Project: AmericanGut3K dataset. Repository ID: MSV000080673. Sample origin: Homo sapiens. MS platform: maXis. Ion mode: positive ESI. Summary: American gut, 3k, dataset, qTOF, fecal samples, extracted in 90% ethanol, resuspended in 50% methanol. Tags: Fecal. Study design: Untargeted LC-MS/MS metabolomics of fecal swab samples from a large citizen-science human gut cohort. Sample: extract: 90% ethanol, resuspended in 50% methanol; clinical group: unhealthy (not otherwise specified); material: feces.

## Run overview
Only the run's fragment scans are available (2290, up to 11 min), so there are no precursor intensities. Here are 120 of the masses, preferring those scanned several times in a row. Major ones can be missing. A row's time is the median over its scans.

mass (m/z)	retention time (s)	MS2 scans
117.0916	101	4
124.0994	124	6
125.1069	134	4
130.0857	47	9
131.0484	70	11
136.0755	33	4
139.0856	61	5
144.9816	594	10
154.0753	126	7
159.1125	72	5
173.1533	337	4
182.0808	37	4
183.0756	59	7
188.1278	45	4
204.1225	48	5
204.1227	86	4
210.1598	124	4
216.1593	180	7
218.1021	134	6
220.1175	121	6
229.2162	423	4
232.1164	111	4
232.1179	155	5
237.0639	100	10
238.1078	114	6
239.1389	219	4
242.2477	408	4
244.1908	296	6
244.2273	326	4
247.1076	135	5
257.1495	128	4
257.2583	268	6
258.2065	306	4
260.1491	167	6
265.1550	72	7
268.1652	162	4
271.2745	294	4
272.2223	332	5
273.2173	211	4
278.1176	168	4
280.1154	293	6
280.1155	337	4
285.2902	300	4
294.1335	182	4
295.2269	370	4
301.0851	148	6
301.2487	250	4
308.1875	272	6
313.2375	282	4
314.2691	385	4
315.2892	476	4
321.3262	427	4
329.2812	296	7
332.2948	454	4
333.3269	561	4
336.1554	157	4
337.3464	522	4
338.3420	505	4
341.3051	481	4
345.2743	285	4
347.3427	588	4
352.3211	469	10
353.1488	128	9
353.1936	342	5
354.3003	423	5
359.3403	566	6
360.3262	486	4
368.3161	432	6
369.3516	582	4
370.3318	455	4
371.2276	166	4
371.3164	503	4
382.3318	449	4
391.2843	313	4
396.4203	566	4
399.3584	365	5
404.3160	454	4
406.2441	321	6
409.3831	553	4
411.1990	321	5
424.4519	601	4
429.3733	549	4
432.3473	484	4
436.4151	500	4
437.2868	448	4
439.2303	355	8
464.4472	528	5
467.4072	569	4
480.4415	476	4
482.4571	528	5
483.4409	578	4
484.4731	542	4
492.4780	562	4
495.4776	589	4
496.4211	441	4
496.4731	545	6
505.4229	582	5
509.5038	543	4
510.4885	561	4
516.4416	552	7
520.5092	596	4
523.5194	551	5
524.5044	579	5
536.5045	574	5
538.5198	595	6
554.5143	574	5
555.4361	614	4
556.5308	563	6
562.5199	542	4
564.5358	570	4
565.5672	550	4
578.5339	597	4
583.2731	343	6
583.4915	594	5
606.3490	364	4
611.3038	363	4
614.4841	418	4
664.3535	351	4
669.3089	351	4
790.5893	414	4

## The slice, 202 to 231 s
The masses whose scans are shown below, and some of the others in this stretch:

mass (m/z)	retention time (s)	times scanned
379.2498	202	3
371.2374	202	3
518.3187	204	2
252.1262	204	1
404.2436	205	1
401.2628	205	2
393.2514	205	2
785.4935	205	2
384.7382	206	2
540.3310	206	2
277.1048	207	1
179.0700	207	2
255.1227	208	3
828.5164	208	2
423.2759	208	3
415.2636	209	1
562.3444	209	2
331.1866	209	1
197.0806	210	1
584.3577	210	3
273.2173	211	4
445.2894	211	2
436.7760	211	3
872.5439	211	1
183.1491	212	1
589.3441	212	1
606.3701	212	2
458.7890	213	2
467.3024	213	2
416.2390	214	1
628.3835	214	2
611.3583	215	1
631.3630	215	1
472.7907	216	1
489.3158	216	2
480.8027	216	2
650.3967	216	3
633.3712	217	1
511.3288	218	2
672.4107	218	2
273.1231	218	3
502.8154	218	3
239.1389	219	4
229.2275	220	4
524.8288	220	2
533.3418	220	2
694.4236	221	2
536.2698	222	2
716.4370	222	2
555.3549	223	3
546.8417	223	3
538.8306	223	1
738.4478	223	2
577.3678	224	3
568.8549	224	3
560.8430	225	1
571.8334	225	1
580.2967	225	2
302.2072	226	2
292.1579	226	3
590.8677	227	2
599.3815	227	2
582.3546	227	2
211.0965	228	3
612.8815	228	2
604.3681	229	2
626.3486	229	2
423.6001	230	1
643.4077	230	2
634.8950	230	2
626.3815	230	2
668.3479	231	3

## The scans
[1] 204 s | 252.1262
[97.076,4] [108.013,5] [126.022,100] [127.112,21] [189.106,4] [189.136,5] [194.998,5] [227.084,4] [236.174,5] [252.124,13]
Tentatively 2-(octanoylamino)ethanesulfonic acid, CCCCCCCC(=O)NCCS(=O)(=O)O or a related isomer (C10H21NO4S, [M+H]+). (p = 0.58).
Peaks:
  126.022 = C2H8NO3S+
  252.124 = precursor
Chance of each structure for C10H21NO4S [M+H]+:
  2-(octanoylamino)ethanesulfonic acid, CCCCCCCC(=O)NCCS(=O)(=O)O (0.21)
  2-[[(4R)-4,5-dimethylhexanoyl]amino]ethanesulfonic acid, CC(C)C(C)CCC(=O)NCCS(=O)(=O)O (0.07)
  2-(5,5-dimethylhexanoylamino)ethanesulfonic acid, CC(C)(C)CCCC(=O)NCCS(=O)(=O)O (0.07)
  none of these (0.65)

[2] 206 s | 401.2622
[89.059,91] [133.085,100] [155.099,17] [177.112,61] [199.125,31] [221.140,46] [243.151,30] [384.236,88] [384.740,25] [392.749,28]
Fragments with one fitting formula: 133.085 C6H13O3+. No formula scored well. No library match.

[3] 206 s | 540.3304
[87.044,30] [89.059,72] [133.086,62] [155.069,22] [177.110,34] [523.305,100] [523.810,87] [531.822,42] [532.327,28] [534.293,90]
Fragments with one fitting formula: 133.086 C6H13O3+, 89.059 C4H9O2+, 87.044 C4H7O2+. No formula scored well. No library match.

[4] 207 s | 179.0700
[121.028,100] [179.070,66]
Likely formula C10H10O3 ([M+H]+, ion C10H11O3+). (p = 0.84).
Peaks:
  121.028 = C7H5O2+ (loss of C3H6O)
  179.070 = precursor

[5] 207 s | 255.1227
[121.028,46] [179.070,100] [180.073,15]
Likely formula C13H18O5 ([M+H]+, ion C13H19O5+). (p = 0.94). Likely class: Benzene and substituted derivatives.
Peaks:
  121.028 = C7H5O2+
  179.070 = C10H11O3+ (loss of C3H8O2)
Chance of each structure for C13H18O5 [M+H]+:
  3-hydroxypropyl 4-(3-hydroxypropoxy)benzoate, O=C(OCCCO)c1ccc(OCCCO)cc1 (0.21)
  none of these (0.79)

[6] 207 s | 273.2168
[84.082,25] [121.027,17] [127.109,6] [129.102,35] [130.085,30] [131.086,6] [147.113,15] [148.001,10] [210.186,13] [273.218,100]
Fragments with one fitting formula: 147.113 C6H15N2O2+, 129.102 C6H13N2O+. No formula scored well. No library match.

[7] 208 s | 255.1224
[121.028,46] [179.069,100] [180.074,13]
Likely formula C13H18O5 ([M+H]+, ion C13H19O5+). (p = 0.94).
Peaks:
  121.028 = C7H5O2+
  179.069 = C10H11O3+ (loss of C3H8O2)
Chance of each structure for C13H18O5 [M+H]+:
  3-hydroxypropyl 4-(3-hydroxypropoxy)benzoate, O=C(OCCCO)c1ccc(OCCCO)cc1 (0.21)
  none of these (0.79)

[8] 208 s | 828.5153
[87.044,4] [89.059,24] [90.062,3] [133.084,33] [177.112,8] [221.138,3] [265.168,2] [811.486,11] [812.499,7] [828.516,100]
Tentative composition C36H78NO19+. A better scan would help confirm this. (p = 0.73).
Peaks:
  87.044 = C4H7O2+
  89.059 = C4H9O2+
  177.112 = C8H17O4+
  221.138 = C10H21O5+
  811.486 = C36H75O19+ (loss of NH3)
  828.516 = precursor

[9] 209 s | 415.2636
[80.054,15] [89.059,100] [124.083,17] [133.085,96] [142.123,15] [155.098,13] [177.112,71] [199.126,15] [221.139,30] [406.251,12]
Fragments with one fitting formula: 89.059 C4H9O2+. No formula scored well. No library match.

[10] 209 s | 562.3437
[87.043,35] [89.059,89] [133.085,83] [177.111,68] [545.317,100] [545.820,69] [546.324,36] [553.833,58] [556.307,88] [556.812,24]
The ion is C24H52NO13+. A better scan would help confirm this.

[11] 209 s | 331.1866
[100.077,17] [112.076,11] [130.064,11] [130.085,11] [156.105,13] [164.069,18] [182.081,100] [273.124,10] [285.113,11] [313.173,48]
Fragments with one fitting formula: 130.064 C9H8N+. No formula scored well. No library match.

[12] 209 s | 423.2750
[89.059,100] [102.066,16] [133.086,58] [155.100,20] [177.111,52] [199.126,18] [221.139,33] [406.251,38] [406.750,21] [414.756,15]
Tentative formulas, best first: C17H39N6O4S+ 0.55; C24H39O6+ 0.14. The first would be C17H38N6O4S as [M+H]+. If C17H39N6O4S+: assigned ions: 199.126 C10H19N2S+, 102.066 C3H8N3O+. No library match.

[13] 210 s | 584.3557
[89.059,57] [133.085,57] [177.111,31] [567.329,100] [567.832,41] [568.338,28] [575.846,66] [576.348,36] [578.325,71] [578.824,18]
Mass differences fit NH3 to 567.329. Fragments with one fitting formula: 133.085 C6H13O3+, 89.059 C4H9O2+. No formula scored well. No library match.

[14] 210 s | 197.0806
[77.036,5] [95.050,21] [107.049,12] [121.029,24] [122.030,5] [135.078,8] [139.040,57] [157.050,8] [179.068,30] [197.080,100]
The ion is C10H13O4+. Another ion of the same compound would help confirm this.

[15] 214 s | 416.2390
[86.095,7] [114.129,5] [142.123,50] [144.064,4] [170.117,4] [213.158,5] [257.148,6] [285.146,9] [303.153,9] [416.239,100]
Tentative formulas, best first: C19H34N3O7+ 0.72. The first would be C19H33N3O7 as [M+H]+. If C19H34N3O7+: fragments: 303.153 C13H23N2O6+, 257.148 C12H21N2O4+, 213.158 C11H21N2O2+, 170.117 C9H16NO2+, 144.064 C6H10NO3+, 142.123 C8H16NO+. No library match.

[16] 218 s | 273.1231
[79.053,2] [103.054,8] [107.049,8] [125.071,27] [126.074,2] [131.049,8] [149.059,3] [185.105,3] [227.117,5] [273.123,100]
Likely formula C15H16N2O3 ([M+H]+, ion C15H17N2O3+). (p = 0.89).
Peaks:
  79.053 = C6H7+
  103.054 = C8H7+
  107.049 = C7H7O+
  125.071 = C6H9N2O+
  131.049 = C9H7O+
  149.059 = C9H9O2+
  227.117 = C14H15N2O+ (loss of CH2O2)
  273.123 = precursor

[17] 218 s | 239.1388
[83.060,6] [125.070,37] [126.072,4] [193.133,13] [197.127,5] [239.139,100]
Likely formula C12H18N2O3 ([M+H]+, ion C12H19N2O3+). (p = 0.87). Likely class: Carboxylic acids and derivatives.
Peaks:
  83.060 = C4H7N2+
  125.070 = C6H9N2O+
  193.133 = C11H17N2O+ (loss of CH2O2)
  197.127 = C10H17N2O2+ (loss of C2H2O)
  239.139 = precursor

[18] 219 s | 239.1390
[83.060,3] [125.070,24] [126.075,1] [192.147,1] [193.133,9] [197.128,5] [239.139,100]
Likely formula C12H18N2O3 ([M+H]+, ion C12H19N2O3+). (p = 0.87). Likely class: Carboxylic acids and derivatives.
Peaks:
  83.060 = C4H7N2+
  125.070 = C6H9N2O+
  193.133 = C11H17N2O+ (loss of CH2O2)
  197.128 = C10H17N2O2+ (loss of C2H2O)
  239.139 = precursor

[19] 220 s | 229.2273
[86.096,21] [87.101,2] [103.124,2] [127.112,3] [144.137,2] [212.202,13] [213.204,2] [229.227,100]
Likely formula C13H28N2O ([M+H]+, ion C13H29N2O+). A better scan would help confirm this. (p = 0.91).
Peaks:
  86.096 = C5H12N+
  127.112 = C8H15O+
  144.137 = C8H18NO+ (loss of C5H11N)
  229.227 = precursor

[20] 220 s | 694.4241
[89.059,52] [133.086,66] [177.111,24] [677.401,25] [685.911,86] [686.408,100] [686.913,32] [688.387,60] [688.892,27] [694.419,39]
Tentative composition C30H64NO16+. A better scan would help confirm this. Much of the strong signal is not assigned to this ion.

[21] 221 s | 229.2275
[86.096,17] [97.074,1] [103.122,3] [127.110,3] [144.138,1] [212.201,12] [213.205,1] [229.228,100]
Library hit: CCCCCCCC(=O)NCCCCCN; C13H28N2O; [M+H]+.
Peaks:
  86.096 = C5H12N+
  103.122 = C5H15N2+
  144.138 = C8H18NO+ (loss of C5H11N)
  212.201 = C13H26NO+ (loss of NH3)
  229.228 = precursor

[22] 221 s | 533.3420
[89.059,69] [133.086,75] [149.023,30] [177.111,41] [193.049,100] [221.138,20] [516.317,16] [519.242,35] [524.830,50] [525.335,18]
Fragments with one fitting formula: 133.086 C6H13O3+. No formula scored well. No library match.

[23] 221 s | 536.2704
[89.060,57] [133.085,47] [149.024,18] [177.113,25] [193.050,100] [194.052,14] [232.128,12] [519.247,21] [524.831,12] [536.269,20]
Likely formula C24H38O12 ([M+NH4]+, ion C24H42NO12+). (p = 0.76). Likely class: Benzene and substituted derivatives.
Peaks:
  89.060 = C4H9O2+
  133.085 = C6H13O3+
  193.050 = C10H9O4+
  536.269 = precursor
Chance of each structure for C24H38O12 [M+NH4]+:
  O=C(OCCOCCOCCOCCO)c1ccccc1C(=O)OCCOCCOCCOCCO (0.12)
  O=C(O)c1ccccc1C(=O)OCCOCCOCCOCCOCCOCCOCCOCCO (in silico) (0.04)
  none of these (0.84)

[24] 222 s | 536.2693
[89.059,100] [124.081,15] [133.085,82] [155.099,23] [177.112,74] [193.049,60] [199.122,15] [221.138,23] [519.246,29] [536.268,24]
Likely formula C24H38O12 ([M+NH4]+, ion C24H42NO12+). (p = 0.94). Likely class: Benzene and substituted derivatives.
Peaks:
  89.059 = C4H9O2+
  133.085 = C6H13O3+
  177.112 = C8H17O4+
  193.049 = C10H9O4+
  221.138 = C10H21O5+
  536.268 = precursor
Chance of each structure for C24H38O12 [M+NH4]+:
  O=C(O)c1ccccc1C(=O)OCCOCCOCCOCCOCCOCCOCCOCCO (in silico) (0.19)
  O=C(OCCOCCOCCOCCO)c1ccccc1C(=O)OCCOCCOCCOCCO (0.05)
  none of these (0.76)

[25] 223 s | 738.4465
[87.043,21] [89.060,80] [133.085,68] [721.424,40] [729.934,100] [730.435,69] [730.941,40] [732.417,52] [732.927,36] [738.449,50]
Fragments with one fitting formula: 133.085 C6H13O3+, 89.060 C4H9O2+. No formula scored well. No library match.

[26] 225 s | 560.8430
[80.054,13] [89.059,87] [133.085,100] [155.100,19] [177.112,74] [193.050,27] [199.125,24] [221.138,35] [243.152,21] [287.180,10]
Fragments with one fitting formula: 133.085 C6H13O3+, 89.059 C4H9O2+. No formula scored well. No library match.

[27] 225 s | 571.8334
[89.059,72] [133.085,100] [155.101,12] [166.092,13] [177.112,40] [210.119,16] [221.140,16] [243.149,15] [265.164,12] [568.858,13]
Fragments with one fitting formula: 133.085 C6H13O3+, 89.059 C4H9O2+. No formula scored well. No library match.

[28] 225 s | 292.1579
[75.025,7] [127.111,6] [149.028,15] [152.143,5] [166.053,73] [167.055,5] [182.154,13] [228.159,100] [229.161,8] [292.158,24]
Likely formula C13H25NO4S ([M+H]+, ion C13H26NO4S+). (p = 0.94).
Peaks:
  127.111 = C8H15O+
  152.143 = C10H18N+
  166.053 = C5H12NO3S+
  182.154 = C11H20NO+
  228.159 = C12H22NO3+ (loss of CH4OS)
  292.158 = precursor
Chance of each structure for C13H25NO4S [M+H]+:
  CCCCCCCC(=O)NC(CCS(C)=O)C(=O)O (in silico) (0.22)
  none of these (0.78)

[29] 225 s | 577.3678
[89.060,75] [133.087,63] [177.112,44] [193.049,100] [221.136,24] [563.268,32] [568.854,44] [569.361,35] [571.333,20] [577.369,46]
Fragments with one fitting formula: 89.060 C4H9O2+. No formula scored well. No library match.

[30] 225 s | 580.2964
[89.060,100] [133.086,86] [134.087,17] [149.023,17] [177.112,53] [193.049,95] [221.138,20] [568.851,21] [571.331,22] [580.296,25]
Tentative composition C26H46NO13+. (p = 0.67).
Peaks:
  89.060 = C4H9O2+
  133.086 = C6H13O3+
  149.023 = C8H5O3+
  177.112 = C8H17O4+
  193.049 = C10H9O4+
  221.138 = C10H21O5+
  580.296 = precursor
Chance of each structure for C26H42O13 [M+NH4]+:
  O=C(O)c1ccccc1C(=O)OCCOCCOCCOCCOCCOCCOCCOCCOCCO (in silico) (0.17)
  none of these (0.83)

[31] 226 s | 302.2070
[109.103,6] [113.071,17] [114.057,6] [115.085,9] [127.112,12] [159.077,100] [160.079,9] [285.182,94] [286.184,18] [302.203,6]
Likely formula C14H27N3O4 ([M+H]+, ion C14H28N3O4+).

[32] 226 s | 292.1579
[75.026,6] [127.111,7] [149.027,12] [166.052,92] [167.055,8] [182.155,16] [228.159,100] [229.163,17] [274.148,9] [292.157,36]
Likely formula C13H25NO4S ([M+H]+, ion C13H26NO4S+). (p = 0.95). Likely class: Carboxylic acids and derivatives.
Peaks:
  75.026 = C3H7S+
  127.111 = C8H15O+
  149.027 = C5H9O3S+
  166.052 = C5H12NO3S+
  228.159 = C12H22NO3+ (loss of CH4OS)
  292.157 = precursor
Chance of each structure for C13H25NO4S [M+H]+:
  CCCCCCCC(=O)NC(CCS(C)=O)C(=O)O (in silico) (0.22)
  none of these (0.78)

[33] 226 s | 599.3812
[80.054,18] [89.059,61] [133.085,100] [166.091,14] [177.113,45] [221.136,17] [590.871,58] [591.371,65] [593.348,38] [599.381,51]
Fragments with one fitting formula: 133.085 C6H13O3+, 89.059 C4H9O2+. No formula scored well. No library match.

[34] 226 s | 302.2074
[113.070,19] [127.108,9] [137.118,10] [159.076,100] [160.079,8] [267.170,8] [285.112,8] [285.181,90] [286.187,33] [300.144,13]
Likely formula C14H27N3O4 ([M+H]+, ion C14H28N3O4+). (p = 0.91). Likely class: Carboxylic acids and derivatives.
Peaks:
  113.070 = C5H9N2O+
  159.076 = C6H11N2O3+
  267.170 = C14H23N2O3+ (loss of H2O + NH3)
  285.181 = C14H25N2O4+ (loss of NH3)

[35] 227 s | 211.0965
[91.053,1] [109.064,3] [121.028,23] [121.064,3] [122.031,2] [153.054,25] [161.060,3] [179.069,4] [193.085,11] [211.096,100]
Likely formula C11H14O4 ([M+H]+, ion C11H15O4+). (p = 0.99). Likely class: Benzene and substituted derivatives.
Peaks:
  91.053 = C7H7+
  109.064 = C7H9O+
  121.028 = C7H5O2+ (loss of C4H10O2)
  121.064 = C8H9O+ (loss of C3H6O3)
  153.054 = C8H9O3+ (loss of C3H6O)
  179.069 = C10H11O3+ (loss of CH4O)
  193.085 = C11H13O3+ (loss of H2O)
  211.096 = precursor
Chance of each structure for C11H14O4 [M+H]+:
  methyl 4-(2-hydroxypropoxy)benzoate, COC(=O)c1ccc(OCC(C)O)cc1 (0.40)
  none of these (0.60)

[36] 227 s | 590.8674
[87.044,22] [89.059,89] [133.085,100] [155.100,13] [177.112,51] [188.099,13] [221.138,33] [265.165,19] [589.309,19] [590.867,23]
Fragments with one fitting formula: 89.059 C4H9O2+, 87.044 C4H7O2+. No formula scored well. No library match.

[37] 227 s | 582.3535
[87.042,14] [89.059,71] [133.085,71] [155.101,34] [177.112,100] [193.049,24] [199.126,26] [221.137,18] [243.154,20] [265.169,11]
Fragments with one fitting formula: 133.085 C6H13O3+, 89.059 C4H9O2+. No formula scored well. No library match.

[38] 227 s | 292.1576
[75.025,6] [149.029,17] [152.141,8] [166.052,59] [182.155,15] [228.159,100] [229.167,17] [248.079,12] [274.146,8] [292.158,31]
Likely formula C13H25NO4S ([M+H]+, ion C13H26NO4S+). (p = 0.86).
Peaks:
  149.029 = C8H7NS+•
  166.052 = C5H12NO3S+
  228.159 = C12H22NO3+ (loss of CH4OS)
  274.146 = C13H24NO3S+ (loss of H2O)
  292.158 = precursor
Chance of each structure for C13H25NO4S [M+H]+:
  CCCCCCCC(=O)NC(CCS(C)=O)C(=O)O (in silico) (0.21)
  none of these (0.79)

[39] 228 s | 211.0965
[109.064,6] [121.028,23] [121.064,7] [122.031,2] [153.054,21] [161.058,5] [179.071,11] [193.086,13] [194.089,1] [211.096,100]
Likely formula C11H14O4 ([M+H]+, ion C11H15O4+). (p = 0.99). Likely class: Benzene and substituted derivatives.
Peaks:
  109.064 = C7H9O+
  121.028 = C7H5O2+ (loss of C4H10O2)
  121.064 = C8H9O+ (loss of C3H6O3)
  153.054 = C8H9O3+ (loss of C3H6O)
  179.071 = C10H11O3+ (loss of CH4O)
  193.086 = C11H13O3+ (loss of H2O)
  211.096 = precursor
Chance of each structure for C11H14O4 [M+H]+:
  methyl 4-(2-hydroxypropoxy)benzoate, COC(=O)c1ccc(OCC(C)O)cc1 (0.40)
  none of these (0.60)

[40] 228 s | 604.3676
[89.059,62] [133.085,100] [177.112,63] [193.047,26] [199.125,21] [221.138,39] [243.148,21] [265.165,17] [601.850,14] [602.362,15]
Tentative composition C30H54NO11+. A better scan would help confirm this. (p = 0.84).
Peaks:
  89.059 = C4H9O2+
  133.085 = C6H13O3+
  177.112 = C8H17O4+
  221.138 = C10H21O5+
  265.165 = C15H23NO3+•

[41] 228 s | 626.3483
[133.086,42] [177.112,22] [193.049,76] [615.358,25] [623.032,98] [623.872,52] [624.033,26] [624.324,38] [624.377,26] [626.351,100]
Tentative composition C30H53NNaO11+. Another ion of the same compound would help confirm this.

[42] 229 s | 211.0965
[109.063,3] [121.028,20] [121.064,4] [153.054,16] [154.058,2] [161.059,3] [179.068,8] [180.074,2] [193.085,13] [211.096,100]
Likely formula C11H14O4 ([M+H]+, ion C11H15O4+). (p = 0.99). Likely class: Benzene and substituted derivatives.
Peaks:
  109.063 = C7H9O+
  121.028 = C7H5O2+ (loss of C4H10O2)
  121.064 = C8H9O+ (loss of C3H6O3)
  153.054 = C8H9O3+ (loss of C3H6O)
  161.059 = C10H9O2+
  193.085 = C11H13O3+ (loss of H2O)
  211.096 = precursor
Chance of each structure for C11H14O4 [M+H]+:
  methyl 4-(2-hydroxypropoxy)benzoate, COC(=O)c1ccc(OCC(C)O)cc1 (0.40)
  none of these (0.60)

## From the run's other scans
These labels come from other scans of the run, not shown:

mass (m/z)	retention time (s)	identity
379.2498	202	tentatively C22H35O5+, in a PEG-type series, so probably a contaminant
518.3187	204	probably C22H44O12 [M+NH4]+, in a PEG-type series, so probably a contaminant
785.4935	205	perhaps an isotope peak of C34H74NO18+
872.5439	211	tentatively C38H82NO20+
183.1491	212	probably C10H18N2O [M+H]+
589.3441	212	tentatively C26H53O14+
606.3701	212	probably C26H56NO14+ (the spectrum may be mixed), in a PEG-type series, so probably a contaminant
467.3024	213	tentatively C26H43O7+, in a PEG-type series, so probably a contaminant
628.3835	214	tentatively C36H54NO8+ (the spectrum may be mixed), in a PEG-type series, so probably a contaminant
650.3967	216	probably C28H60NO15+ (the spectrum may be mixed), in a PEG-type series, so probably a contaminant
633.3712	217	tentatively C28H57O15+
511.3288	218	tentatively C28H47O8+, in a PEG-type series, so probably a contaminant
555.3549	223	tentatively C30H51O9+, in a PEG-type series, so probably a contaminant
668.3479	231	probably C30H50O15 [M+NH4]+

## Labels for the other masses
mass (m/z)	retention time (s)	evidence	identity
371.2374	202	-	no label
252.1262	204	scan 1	tentatively 2-(octanoylamino)ethanesulfonic acid or an isomer, C10H21NO4S [M+H]+
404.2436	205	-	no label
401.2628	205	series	probably a PEG-type polymer or detergent, in a series 44.026 Da apart in neutral mass
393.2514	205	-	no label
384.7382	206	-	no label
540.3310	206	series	probably a PEG-type polymer or detergent, in a series 44.026 Da apart in neutral mass
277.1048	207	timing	probably [M+Na]+ of the molecule that gives 255.1227 (C13H18O5)
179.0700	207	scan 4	probably C10H10O3 [M+H]+
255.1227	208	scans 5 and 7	probably C13H18O5 [M+H]+
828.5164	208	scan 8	tentatively C36H78NO19+
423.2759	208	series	probably a PEG-type polymer or detergent, in a series 44.026 Da apart in neutral mass
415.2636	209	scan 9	no label
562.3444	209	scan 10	probably C24H52NO13+, in a PEG-type series, so probably a contaminant
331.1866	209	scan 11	no label
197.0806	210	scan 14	probably C10H13O4+
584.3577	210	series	probably a PEG-type polymer or detergent, in a series 44.026 Da apart in neutral mass
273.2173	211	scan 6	no label
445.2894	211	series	probably a PEG-type polymer or detergent, in a series 44.026 Da apart in neutral mass
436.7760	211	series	probably a PEG-type polymer or detergent, in a series 44.026 Da apart in neutral mass
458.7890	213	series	probably a PEG-type polymer or detergent, in a series 44.026 Da apart in neutral mass
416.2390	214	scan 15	no label
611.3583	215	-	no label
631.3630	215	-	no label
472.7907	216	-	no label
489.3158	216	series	probably a PEG-type polymer or detergent, in a series 44.026 Da apart in neutral mass
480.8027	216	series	probably a PEG-type polymer or detergent, in a series 44.026 Da apart in neutral mass
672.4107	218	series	probably a PEG-type polymer or detergent, in a series 44.026 Da apart in neutral mass
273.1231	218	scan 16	probably C15H16N2O3 [M+H]+
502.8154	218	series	probably a PEG-type polymer or detergent, in a series 44.026 Da apart in neutral mass
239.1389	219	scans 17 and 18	probably C12H18N2O3 [M+H]+
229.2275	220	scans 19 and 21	putatively CCCCCCCC(=O)NCCCCCN, C13H28N2O [M+H]+
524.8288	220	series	probably a PEG-type polymer or detergent, in a series 44.026 Da apart in neutral mass
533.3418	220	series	probably a PEG-type polymer or detergent, in a series 44.026 Da apart in neutral mass
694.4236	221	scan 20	tentatively C30H64NO16+ (the spectrum may be mixed), in a PEG-type series, so probably a contaminant
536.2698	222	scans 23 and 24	probably C24H38O12 [M+NH4]+
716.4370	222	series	probably a PEG-type polymer or detergent, in a series 44.026 Da apart in neutral mass
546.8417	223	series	probably a PEG-type polymer or detergent, in a series 44.026 Da apart in neutral mass
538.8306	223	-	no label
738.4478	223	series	probably a PEG-type polymer or detergent, in a series 44.026 Da apart in neutral mass
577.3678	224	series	probably a PEG-type polymer or detergent, in a series 44.026 Da apart in neutral mass
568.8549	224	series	probably a PEG-type polymer or detergent, in a series 44.026 Da apart in neutral mass
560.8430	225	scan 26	no label
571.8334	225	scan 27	no label
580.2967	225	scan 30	tentatively C26H46NO13+
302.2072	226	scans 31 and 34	probably C14H27N3O4 [M+H]+
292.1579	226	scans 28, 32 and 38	probably C13H25NO4S [M+H]+
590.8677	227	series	probably a PEG-type polymer or detergent, in a series 44.026 Da apart in neutral mass
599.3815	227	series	probably a PEG-type polymer or detergent, in a series 44.026 Da apart in neutral mass
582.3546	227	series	probably a PEG-type polymer or detergent, in a series 44.026 Da apart in neutral mass
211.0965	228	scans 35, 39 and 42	probably C11H14O4 [M+H]+
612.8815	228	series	probably a PEG-type polymer or detergent, in a series 44.026 Da apart in neutral mass
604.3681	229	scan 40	tentatively C30H54NO11+, in a PEG-type series, so probably a contaminant
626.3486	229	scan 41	tentatively C30H53NNaO11+
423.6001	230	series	probably a PEG-type polymer or detergent, in a series 44.026 Da apart in neutral mass
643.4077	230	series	probably a PEG-type polymer or detergent, in a series 44.026 Da apart in neutral mass
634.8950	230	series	probably a PEG-type polymer or detergent, in a series 44.026 Da apart in neutral mass
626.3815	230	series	probably a PEG-type polymer or detergent, in a series 44.026 Da apart in neutral mass

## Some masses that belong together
- At 208 s, 2 masses probably come from one molecule, C13H18O5: 255.1227 [M+H]+ and 277.1048 [M+Na]+.